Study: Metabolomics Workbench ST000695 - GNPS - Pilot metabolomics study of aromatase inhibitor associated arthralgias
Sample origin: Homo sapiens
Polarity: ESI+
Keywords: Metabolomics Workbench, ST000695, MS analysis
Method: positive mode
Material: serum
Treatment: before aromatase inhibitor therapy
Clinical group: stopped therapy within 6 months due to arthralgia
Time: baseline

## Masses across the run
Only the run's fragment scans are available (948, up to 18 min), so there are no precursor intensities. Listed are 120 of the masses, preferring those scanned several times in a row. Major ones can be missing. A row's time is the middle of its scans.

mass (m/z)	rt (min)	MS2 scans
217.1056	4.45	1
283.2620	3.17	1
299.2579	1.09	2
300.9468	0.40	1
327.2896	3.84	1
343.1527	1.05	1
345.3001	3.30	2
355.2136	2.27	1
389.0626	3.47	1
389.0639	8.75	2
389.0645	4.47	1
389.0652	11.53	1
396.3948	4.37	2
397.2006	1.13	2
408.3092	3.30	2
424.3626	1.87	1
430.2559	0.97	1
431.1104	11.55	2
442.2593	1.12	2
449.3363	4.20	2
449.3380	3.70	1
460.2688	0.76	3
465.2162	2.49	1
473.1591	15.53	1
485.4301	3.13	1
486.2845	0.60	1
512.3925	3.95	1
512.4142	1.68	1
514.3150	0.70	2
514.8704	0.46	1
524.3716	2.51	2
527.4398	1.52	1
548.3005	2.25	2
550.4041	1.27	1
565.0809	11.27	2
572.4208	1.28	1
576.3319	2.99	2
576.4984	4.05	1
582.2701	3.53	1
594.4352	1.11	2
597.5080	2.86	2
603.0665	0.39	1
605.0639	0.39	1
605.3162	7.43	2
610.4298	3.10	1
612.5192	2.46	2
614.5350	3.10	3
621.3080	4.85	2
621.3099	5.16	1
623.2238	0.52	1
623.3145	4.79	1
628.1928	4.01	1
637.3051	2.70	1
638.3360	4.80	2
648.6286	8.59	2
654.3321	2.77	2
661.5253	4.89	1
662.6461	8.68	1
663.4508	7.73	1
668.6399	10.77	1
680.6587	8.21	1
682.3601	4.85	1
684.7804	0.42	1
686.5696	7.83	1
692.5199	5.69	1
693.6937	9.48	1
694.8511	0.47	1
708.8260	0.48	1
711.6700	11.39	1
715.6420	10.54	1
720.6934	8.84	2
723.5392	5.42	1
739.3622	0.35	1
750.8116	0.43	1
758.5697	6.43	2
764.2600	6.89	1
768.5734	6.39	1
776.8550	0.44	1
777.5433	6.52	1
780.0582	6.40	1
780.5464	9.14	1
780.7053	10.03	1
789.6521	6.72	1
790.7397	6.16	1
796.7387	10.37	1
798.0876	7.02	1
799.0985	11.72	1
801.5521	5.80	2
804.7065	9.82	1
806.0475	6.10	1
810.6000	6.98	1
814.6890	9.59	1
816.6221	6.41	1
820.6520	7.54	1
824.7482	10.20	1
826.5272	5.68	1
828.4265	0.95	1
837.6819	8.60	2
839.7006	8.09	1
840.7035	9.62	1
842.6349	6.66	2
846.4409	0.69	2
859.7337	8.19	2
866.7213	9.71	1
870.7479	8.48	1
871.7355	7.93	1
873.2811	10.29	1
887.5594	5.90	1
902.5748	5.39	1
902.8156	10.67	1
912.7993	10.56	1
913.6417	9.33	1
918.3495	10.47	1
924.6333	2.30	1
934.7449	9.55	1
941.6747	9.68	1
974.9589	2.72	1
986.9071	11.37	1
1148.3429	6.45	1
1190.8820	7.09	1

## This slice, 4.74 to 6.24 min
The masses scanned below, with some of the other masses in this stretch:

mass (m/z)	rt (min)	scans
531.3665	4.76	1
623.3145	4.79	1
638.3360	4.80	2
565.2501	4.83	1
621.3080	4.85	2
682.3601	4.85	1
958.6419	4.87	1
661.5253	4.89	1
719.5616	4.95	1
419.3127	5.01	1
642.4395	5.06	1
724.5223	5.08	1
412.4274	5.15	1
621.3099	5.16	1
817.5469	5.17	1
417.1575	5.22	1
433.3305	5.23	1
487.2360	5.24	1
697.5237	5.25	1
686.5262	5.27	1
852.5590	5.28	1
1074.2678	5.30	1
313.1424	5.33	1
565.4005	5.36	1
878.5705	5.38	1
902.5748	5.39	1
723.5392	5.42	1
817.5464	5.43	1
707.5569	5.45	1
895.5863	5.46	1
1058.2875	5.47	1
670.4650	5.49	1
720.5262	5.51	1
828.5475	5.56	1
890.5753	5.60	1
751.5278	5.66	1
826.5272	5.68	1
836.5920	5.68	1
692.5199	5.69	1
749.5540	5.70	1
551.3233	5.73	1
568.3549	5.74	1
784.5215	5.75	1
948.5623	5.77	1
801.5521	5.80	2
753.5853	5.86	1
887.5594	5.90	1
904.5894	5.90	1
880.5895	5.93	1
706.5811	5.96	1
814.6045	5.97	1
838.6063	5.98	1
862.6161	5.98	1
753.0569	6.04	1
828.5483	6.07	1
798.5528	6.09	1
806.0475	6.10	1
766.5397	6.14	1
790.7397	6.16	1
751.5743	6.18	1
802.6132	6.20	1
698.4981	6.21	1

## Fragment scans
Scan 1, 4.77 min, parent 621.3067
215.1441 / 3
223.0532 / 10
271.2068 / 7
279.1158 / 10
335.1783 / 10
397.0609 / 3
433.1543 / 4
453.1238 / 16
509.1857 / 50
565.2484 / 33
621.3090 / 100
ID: C33H51O7P2+; most likely C33H50O7P2 as [M+H]+. No structure assigned. Likely class: Benzene and substituted derivatives.
Peak assignments: 621.3090 = C33H51O7P2+ precursor | 565.2484 = C29H43O7P2+ | 509.1857 = C25H35O7P2+ | 453.1238 = C21H27O7P2+ | 433.1543 = C19H31O7P2+ | 397.0609 = C17H19O7P2+ | 271.2068 = C19H27O+ | 215.1441 = C15H19O+

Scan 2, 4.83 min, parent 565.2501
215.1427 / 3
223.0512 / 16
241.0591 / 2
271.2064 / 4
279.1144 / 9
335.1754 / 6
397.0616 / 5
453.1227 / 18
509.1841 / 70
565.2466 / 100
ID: Best ion formula, uncertain: C29H43O7P2+.
Peak assignments: 565.2466 = C29H43O7P2+ precursor | 509.1841 = C25H35O7P2+ | 453.1227 = C21H27O7P2+ | 397.0616 = C17H19O7P2+ | 279.1144 = C15H20O3P+ | 271.2064 = C19H27O+

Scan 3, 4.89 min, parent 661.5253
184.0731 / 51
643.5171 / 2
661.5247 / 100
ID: Level 3: SM 31:1;O2 | C36H73N2O6P | [M+H]+. Sum composition; the individual chains are not resolved.
Peak assignments: 661.5247 = C36H74N2O6P+ precursor | 184.0731 = C5H15NO4P+

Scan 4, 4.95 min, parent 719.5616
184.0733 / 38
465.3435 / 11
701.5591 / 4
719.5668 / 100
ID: C39H80N2O7P+; most likely C39H79N2O7P as [M+H]+. No structure assigned.
Peak assignments: 719.5668 = C39H80N2O7P+ precursor | 701.5591 = C39H78N2O6P+ | 465.3435 = C23H50N2O5P+ | 184.0733 = C5H15NO4P+

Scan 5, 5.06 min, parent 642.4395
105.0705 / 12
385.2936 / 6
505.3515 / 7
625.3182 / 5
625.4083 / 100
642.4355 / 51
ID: Best ion formula, uncertain: C38H60NO7+.
Peak assignments: 642.4355 = C38H60NO7+ precursor | 625.4083 = C38H57O7+ | 505.3515 = C30H49O6+ | 385.2936 = C22H41O5+ | 105.0705 = C8H9+
Possible structures for C38H56O7 [M+NH4]+ (probability): CCCCCCCCCCCCCCCC(=O)OCC(O)C1OC(c2ccc(C)cc2)OC2COC(c3ccc(C)cc3)OC21 (in silico) (0.10) | not listed (0.90)

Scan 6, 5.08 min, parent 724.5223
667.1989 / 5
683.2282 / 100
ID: Best ion formula, uncertain: C39H76NNaO7P+. This ion alone may not settle the call. Much of the strong signal is not assigned to this ion.

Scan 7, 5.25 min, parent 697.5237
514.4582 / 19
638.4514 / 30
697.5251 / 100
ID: Lipid SM 32:1;O2 (C37H75N2O6P, [M+Na]+); chains and positions are not fixed.
Peak assignments: 697.5251 = C37H75N2NaO6P+ precursor | 638.4514 = C34H66NNaO6P+ | 514.4582 = C32H61NNaO2+

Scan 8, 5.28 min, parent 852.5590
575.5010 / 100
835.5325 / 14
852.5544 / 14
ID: C43H83NO13P+; most likely C43H79O13P as [M+NH4]+. No structure assigned.
Peak assignments: 852.5544 = C43H83NO13P+ precursor | 835.5325 = C43H80O13P+ | 575.5010 = C37H67O4+

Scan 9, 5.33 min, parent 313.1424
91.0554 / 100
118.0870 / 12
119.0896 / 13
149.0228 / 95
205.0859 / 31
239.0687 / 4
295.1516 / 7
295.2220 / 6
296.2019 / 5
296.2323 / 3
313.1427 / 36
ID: [M+H]+ of C19H20O4; probably Benzyl butyl phthalate, CCCCOC(=O)c1ccccc1C(=O)OCc1ccccc1 or a near isomer. A better scan would help confirm this.
Peak assignments: 313.1427 = C19H21O4+ precursor | 205.0859 = C12H13O3+ | 149.0228 = C8H5O3+ | 91.0554 = C7H7+

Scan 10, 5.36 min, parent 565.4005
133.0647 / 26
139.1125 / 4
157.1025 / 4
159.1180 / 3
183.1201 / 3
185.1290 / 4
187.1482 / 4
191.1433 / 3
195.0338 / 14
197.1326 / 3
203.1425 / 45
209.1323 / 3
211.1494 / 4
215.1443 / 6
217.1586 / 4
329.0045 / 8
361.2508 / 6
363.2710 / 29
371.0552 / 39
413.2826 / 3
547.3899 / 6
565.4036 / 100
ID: Tentatively Canthaxanthin (Euglenanone), CC(C=CC=C(C)C=CC1=C(C)C(=O)CCC1(C)C)=CC=CC=C(C)C=CC=C(C)C=CC1=C(C)C(=O)CCC1(C)C or a related isomer (C40H52O2, [M+H]+).
Peak assignments: 565.4036 = C40H53O2+ precursor | 413.2826 = C30H37O+ | 363.2710 = C26H35O+ | 361.2508 = C26H33O+ | 217.1586 = C15H21O+ | 215.1443 = C15H19O+ | 211.1494 = C16H19+ | 209.1323 = C16H17+ | 203.1425 = C14H19O+ | 197.1326 = C15H17+ | 191.1433 = C13H19O+ | 187.1482 = C14H19+ | 159.1180 = C12H15+ | 139.1125 = C9H15O+ | 133.0647 = C9H9O+
Possible structures for C40H52O2 [M+H]+ (probability): Canthaxanthin (Euglenanone), CC(C=CC=C(C)C=CC1=C(C)C(=O)CCC1(C)C)=CC=CC=C(C)C=CC=C(C)C=CC1=C(C)C(=O)CCC1(C)C (0.48) | CC(=O)C1=C(C=CC(C)=CC=CC(C)=CC=CC=C(C)C=CC=C(C)C=CC2=C(C(C)=O)CCC2(C)C)C(C)(C)CC1 (0.10) | CC(C=CC=C(C)C=CC1=CC(=O)C(C)CC1(C)C)=CC=CC=C(C)C=CC=C(C)C=CC1=C(C)C(=O)CCC1(C)C (0.07) | e,e-carotene-3,3'-dione, CC(C=CC=C(C)C=CC1C(C)=CC(=O)CC1(C)C)=CC=CC=C(C)C=CC=C(C)C=CC1C(C)=CC(=O)CC1(C)C (0.06) | CC(C=CC=C(C)C=CC1=C(C)C(=O)CCC1(C)C)=CC=CC=C(C)C=CC=C(C)C=CC1=C(C)CCC(=O)C1(C)C (0.05) | not listed (0.24)

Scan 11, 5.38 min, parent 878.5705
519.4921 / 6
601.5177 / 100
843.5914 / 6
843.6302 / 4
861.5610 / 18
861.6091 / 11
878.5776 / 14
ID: [M+NH4]+ of PI 36:3, C45H81O13P (rule-based lipid annotation).
Peak assignments: 878.5776 = C45H85NO13P+ precursor | 601.5177 = C39H69O4+ | 519.4921 = C31H68O3P+

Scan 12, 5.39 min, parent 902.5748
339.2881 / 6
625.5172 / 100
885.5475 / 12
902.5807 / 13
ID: Level 3: PI 38:5 | C47H81O13P | [M+NH4]+. Sum composition; the individual chains are not resolved.
Peak assignments: 902.5807 = C47H85NO13P+ precursor | 885.5475 = C47H82O13P+ | 339.2881 = C21H39O3+

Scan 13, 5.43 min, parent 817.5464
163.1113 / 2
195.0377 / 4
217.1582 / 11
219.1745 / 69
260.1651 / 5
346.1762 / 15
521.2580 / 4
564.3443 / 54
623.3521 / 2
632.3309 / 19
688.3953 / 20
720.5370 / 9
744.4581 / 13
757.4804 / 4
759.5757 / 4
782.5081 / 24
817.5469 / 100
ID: C48H73N4O7+; most likely C48H69N3O7 as [M+NH4]+. No structure assigned.
Peak assignments: 817.5469 = C48H73N4O7+ precursor | 782.5081 = C48H68N3O6+ | 757.4804 = C46H65N2O7+ | 744.4581 = C44H62N3O7+ | 688.3953 = C40H54N3O7+ | 632.3309 = C36H46N3O7+ | 564.3443 = C33H46N3O5+ | 346.1762 = C18H24N3O4+ | 260.1651 = C16H22NO2+ | 219.1745 = C15H23O+ | 217.1582 = C15H21O+
Possible structures for C48H69N3O7 [M+NH4]+ (probability): CC(C)(C)c1cc(Cn2c(=O)n(Cc3cc(C(C)(C)C)c(O)c(C(C)(C)C)c3)c(=O)n(C(O)c3cc(C(C)(C)C)c(O)c(C(C)(C)C)c3)c2=O)cc(C(C)(C)C)c1O (in silico) (0.12) | CC(C)(C)c1cc(Cn2c(=O)n(Cc3cc(C(C)(C)C)c(O)c(C(C)(C)C)c3)c(=O)n(Cc3cc(C(C)(C)C)c(O)c(C(C)(C)CO)c3)c2=O)cc(C(C)(C)C)c1O (in silico) (0.04) | not listed (0.84)

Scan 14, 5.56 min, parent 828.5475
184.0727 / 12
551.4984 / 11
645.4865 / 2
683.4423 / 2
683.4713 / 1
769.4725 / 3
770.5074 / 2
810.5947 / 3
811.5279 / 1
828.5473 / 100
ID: Level 3: PC 40:9 | C48H78NO8P | [M+H]+.
Peak assignments: 828.5473 = C48H79NO8P+ precursor | 811.5279 = C48H76O8P+ | 683.4713 = C45H63O5+ | 683.4423 = C41H64O6P+ | 184.0727 = C5H15NO4P+

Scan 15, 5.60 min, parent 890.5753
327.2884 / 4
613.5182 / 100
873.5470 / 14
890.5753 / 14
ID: C46H85NO13P+; most likely C46H81O13P as [M+NH4]+. No structure assigned. Likely class: Glycerophospholipids.
Peak assignments: 890.5753 = C46H85NO13P+ precursor | 873.5470 = C46H82O13P+ | 613.5182 = C40H69O4+ | 327.2884 = C20H39O3+

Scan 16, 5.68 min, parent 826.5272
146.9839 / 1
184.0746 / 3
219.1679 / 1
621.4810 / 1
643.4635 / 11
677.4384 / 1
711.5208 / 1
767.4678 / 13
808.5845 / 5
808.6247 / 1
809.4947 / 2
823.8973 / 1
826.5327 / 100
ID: C46H78NNaO8P+; most likely C46H78NO8P as [M+Na]+. No structure assigned.
Peak assignments: 826.5327 = C46H78NNaO8P+ precursor | 767.4678 = C43H69NaO8P+ | 146.9839 = C4H4O4P+

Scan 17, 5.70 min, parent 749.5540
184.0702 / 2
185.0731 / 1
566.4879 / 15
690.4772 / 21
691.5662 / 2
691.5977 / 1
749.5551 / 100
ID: Ion formula C41H79N2NaO6P+; adduct and structure open.

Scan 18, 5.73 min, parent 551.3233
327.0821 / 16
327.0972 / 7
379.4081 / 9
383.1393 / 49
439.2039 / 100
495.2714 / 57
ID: Best ion formula, uncertain: C34H48O4P+. A better scan would help confirm this.
Peak assignments: 439.2039 = C26H32O4P+ | 383.1393 = C22H24O4P+
Possible structures for C34H47O4P [M+H]+ (probability): bis(2,4-ditert-butylphenyl) phenyl phosphate, CC(C)(C)c1ccc(OP(=O)(Oc2ccccc2)Oc2ccc(C(C)(C)C)cc2C(C)(C)C)c(C(C)(C)C)c1 (0.34) | not listed (0.66)

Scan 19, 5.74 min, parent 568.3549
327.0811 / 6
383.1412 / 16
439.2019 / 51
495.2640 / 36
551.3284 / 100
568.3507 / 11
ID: C34H51NO4P+; most likely C34H47O4P as [M+NH4]+. No structure assigned.
Peak assignments: 568.3507 = C34H51NO4P+ precursor | 551.3284 = C34H48O4P+ | 495.2640 = C30H40O4P+ | 439.2019 = C26H32O4P+ | 383.1412 = C22H24O4P+
Possible structures for C34H47O4P [M+NH4]+ (probability): bis(2,4-ditert-butylphenyl) phenyl phosphate, CC(C)(C)c1ccc(OP(=O)(Oc2ccccc2)Oc2ccc(C(C)(C)C)cc2C(C)(C)C)c(C(C)(C)C)c1 (0.22) | CC(C)(C)c1ccc(OP(=O)(Oc2ccc(C(C)(C)C)cc2)Oc2ccc(C(C)(C)C)cc2C(C)(C)C)cc1 (in silico) (0.12) | not listed (0.66)

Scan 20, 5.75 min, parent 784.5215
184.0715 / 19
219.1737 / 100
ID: Tentatively Irganox 3114, CC(C)(C)c1cc(Cn2c(=O)n(Cc3cc(C(C)(C)C)c(O)c(C(C)(C)C)c3)c(=O)n(Cc3cc(C(C)(C)C)c(O)c(C(C)(C)C)c3)c2=O)cc(C(C)(C)C)c1O (C48H69N3O6, [M+H]+).
Peak assignments: 219.1737 = C15H23O+ | 184.0715 = C7H10N3O3+
Possible structures for C48H69N3O6 [M+H]+ (probability): Irganox 3114, CC(C)(C)c1cc(Cn2c(=O)n(Cc3cc(C(C)(C)C)c(O)c(C(C)(C)C)c3)c(=O)n(Cc3cc(C(C)(C)C)c(O)c(C(C)(C)C)c3)c2=O)cc(C(C)(C)C)c1O (0.60) | CC(C)(C)c1cc(Cn2c(=O)n(Cc3cc(C(C)(C)C)c(O)c(C(C)(C)C)c3)c(=O)n(Cc3ccc(C(C)(C)C)c(O)c3C(C)(C)C)c2=O)cc(C(C)(C)C)c1O (0.03) | not listed (0.37)

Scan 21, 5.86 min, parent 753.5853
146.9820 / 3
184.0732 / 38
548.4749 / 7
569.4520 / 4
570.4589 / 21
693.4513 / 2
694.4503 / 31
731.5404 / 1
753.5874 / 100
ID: Best ion formula, uncertain: C43H82N2O6P+. A better scan would help confirm this.

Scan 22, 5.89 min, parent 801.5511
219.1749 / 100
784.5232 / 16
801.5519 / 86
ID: Elutes with scan 20, and the two masses fit one molecule, C48H69N3O6, as [M+H]+ there and [M+NH4]+ here. Tentatively Irganox 3114, CC(C)(C)c1cc(Cn2c(=O)n(Cc3cc(C(C)(C)C)c(O)c(C(C)(C)C)c3)c(=O)n(Cc3cc(C(C)(C)C)c(O)c(C(C)(C)C)c3)c2=O)cc(C(C)(C)C)c1O (C48H69N3O6, [M+NH4]+).
Peak assignments: 801.5519 = C48H73N4O6+ precursor | 784.5232 = C48H70N3O6+ | 219.1749 = C15H23O+
Possible structures for C48H69N3O6 [M+NH4]+ (probability): Irganox 3114, CC(C)(C)c1cc(Cn2c(=O)n(Cc3cc(C(C)(C)C)c(O)c(C(C)(C)C)c3)c(=O)n(Cc3cc(C(C)(C)C)c(O)c(C(C)(C)C)c3)c2=O)cc(C(C)(C)C)c1O (0.65) | not listed (0.35)

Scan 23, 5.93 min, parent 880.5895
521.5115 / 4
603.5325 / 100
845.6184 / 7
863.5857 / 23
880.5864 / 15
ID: Best ion formula, uncertain: C45H87NO13P+.
Peak assignments: 880.5864 = C45H87NO13P+ precursor | 863.5857 = C45H86NO12P+• | 603.5325 = C39H71O4+

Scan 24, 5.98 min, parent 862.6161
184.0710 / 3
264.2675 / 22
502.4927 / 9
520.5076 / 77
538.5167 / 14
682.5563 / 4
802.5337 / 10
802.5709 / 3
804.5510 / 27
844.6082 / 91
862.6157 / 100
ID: Mass differences fit H2O to 844.6082, C12H20O10 to 538.5167.

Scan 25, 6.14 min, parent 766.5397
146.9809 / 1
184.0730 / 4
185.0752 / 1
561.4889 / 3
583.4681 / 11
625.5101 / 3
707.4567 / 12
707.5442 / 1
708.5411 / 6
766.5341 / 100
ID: Ion formula C41H78NNaO8P+; adduct and structure open.
Peak assignments: 766.5341 = C41H78NNaO8P+ precursor | 146.9809 = C2H5NaO4P+

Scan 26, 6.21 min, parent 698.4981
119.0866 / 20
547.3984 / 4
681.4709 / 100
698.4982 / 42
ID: Best ion formula, uncertain: C42H68NO7+.
Peak assignments: 698.4982 = C42H68NO7+ precursor | 681.4709 = C42H65O7+ | 547.3984 = C33H55O6+ | 119.0866 = C9H11+
Possible structures for C42H64O7 [M+NH4]+ (probability): CCCCCCCCCCCCCCCCCC(=O)OCC(O)C1OC(c2ccc(C)c(C)c2)OC2COC(c3ccc(C)c(C)c3)OC21 (0.14) | not listed (0.86)

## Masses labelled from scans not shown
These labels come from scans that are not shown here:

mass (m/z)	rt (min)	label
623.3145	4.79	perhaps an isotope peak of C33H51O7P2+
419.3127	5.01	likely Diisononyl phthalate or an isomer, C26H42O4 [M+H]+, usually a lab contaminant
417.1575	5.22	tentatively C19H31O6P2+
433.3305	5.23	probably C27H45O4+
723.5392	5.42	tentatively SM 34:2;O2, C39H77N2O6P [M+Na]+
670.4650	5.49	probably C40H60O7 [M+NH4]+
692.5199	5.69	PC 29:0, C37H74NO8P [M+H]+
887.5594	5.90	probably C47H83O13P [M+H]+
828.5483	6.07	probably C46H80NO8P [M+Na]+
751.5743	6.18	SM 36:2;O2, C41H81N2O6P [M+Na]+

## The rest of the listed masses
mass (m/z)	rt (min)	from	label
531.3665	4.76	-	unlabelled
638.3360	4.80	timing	probably [M+NH4]+ of the molecule that gives 621.3080 (C33H50O7P2)
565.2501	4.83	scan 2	tentatively C29H43O7P2+
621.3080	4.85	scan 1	probably C33H50O7P2 [M+H]+
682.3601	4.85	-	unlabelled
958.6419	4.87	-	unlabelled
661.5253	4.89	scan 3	SM 31:1;O2, C36H73N2O6P [M+H]+
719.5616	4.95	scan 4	probably C39H79N2O7P [M+H]+
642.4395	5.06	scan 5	tentatively C38H60NO7+
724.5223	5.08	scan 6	tentatively C39H76NNaO7P+ (the spectrum may be mixed)
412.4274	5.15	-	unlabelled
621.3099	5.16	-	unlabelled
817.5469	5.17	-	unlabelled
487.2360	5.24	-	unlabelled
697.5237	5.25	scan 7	SM 32:1;O2, C37H75N2O6P [M+Na]+
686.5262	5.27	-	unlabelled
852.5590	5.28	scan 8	probably C43H79O13P [M+NH4]+
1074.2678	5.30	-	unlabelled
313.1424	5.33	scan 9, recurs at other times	likely Benzyl butyl phthalate or an isomer, C19H20O4 [M+H]+, usually a lab contaminant (perhaps background, or a peak's tail)
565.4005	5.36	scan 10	tentatively Canthaxanthin (Euglenanone) or an isomer, C40H52O2 [M+H]+
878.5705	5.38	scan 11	PI 36:3, C45H81O13P [M+NH4]+
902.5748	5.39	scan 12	PI 38:5, C47H81O13P [M+NH4]+
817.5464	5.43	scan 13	probably C48H69N3O7 [M+NH4]+
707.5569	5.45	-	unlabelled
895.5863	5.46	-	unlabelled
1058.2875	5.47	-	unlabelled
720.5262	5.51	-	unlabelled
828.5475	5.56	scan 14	PC 40:9, C48H78NO8P [M+H]+
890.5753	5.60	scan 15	probably C46H81O13P [M+NH4]+
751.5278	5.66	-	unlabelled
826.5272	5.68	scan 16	probably C46H78NO8P [M+Na]+
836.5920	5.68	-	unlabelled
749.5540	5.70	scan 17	probably C41H79N2NaO6P+
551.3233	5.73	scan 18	tentatively C34H48O4P+
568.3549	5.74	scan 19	probably C34H47O4P [M+NH4]+
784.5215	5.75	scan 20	tentatively Irganox 3114, C48H69N3O6 [M+H]+, usually a lab contaminant
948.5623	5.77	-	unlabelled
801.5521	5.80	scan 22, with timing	probably [M+NH4]+ of the molecule that gives 784.5215 (tentatively Irganox 3114), usually a lab contaminant
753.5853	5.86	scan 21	tentatively C43H82N2O6P+
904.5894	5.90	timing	probably [M+NH4]+ of the molecule that gives 887.5594 (C47H83O13P)
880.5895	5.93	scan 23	tentatively C45H87NO13P+
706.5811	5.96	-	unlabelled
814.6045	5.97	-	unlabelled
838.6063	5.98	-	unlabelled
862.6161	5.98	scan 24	unlabelled
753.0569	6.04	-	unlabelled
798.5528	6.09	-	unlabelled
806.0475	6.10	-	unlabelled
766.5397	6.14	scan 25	C41H78NNaO8P+
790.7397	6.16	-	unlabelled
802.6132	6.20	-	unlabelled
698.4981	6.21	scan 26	tentatively C42H68NO7+

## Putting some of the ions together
- At 4.85 min, 2 masses probably come from one molecule, C33H50O7P2: 621.3080 [M+H]+ and 638.3360 [M+NH4]+.
- At 5.75 min, 2 masses probably come from one molecule, tentatively Irganox 3114 (C48H69N3O6), usually a lab contaminant: 784.5215 [M+H]+ and 801.5521 [M+NH4]+.
- At 5.90 min, 2 masses probably come from one molecule, C47H83O13P: 887.5594 [M+H]+ and 904.5894 [M+NH4]+.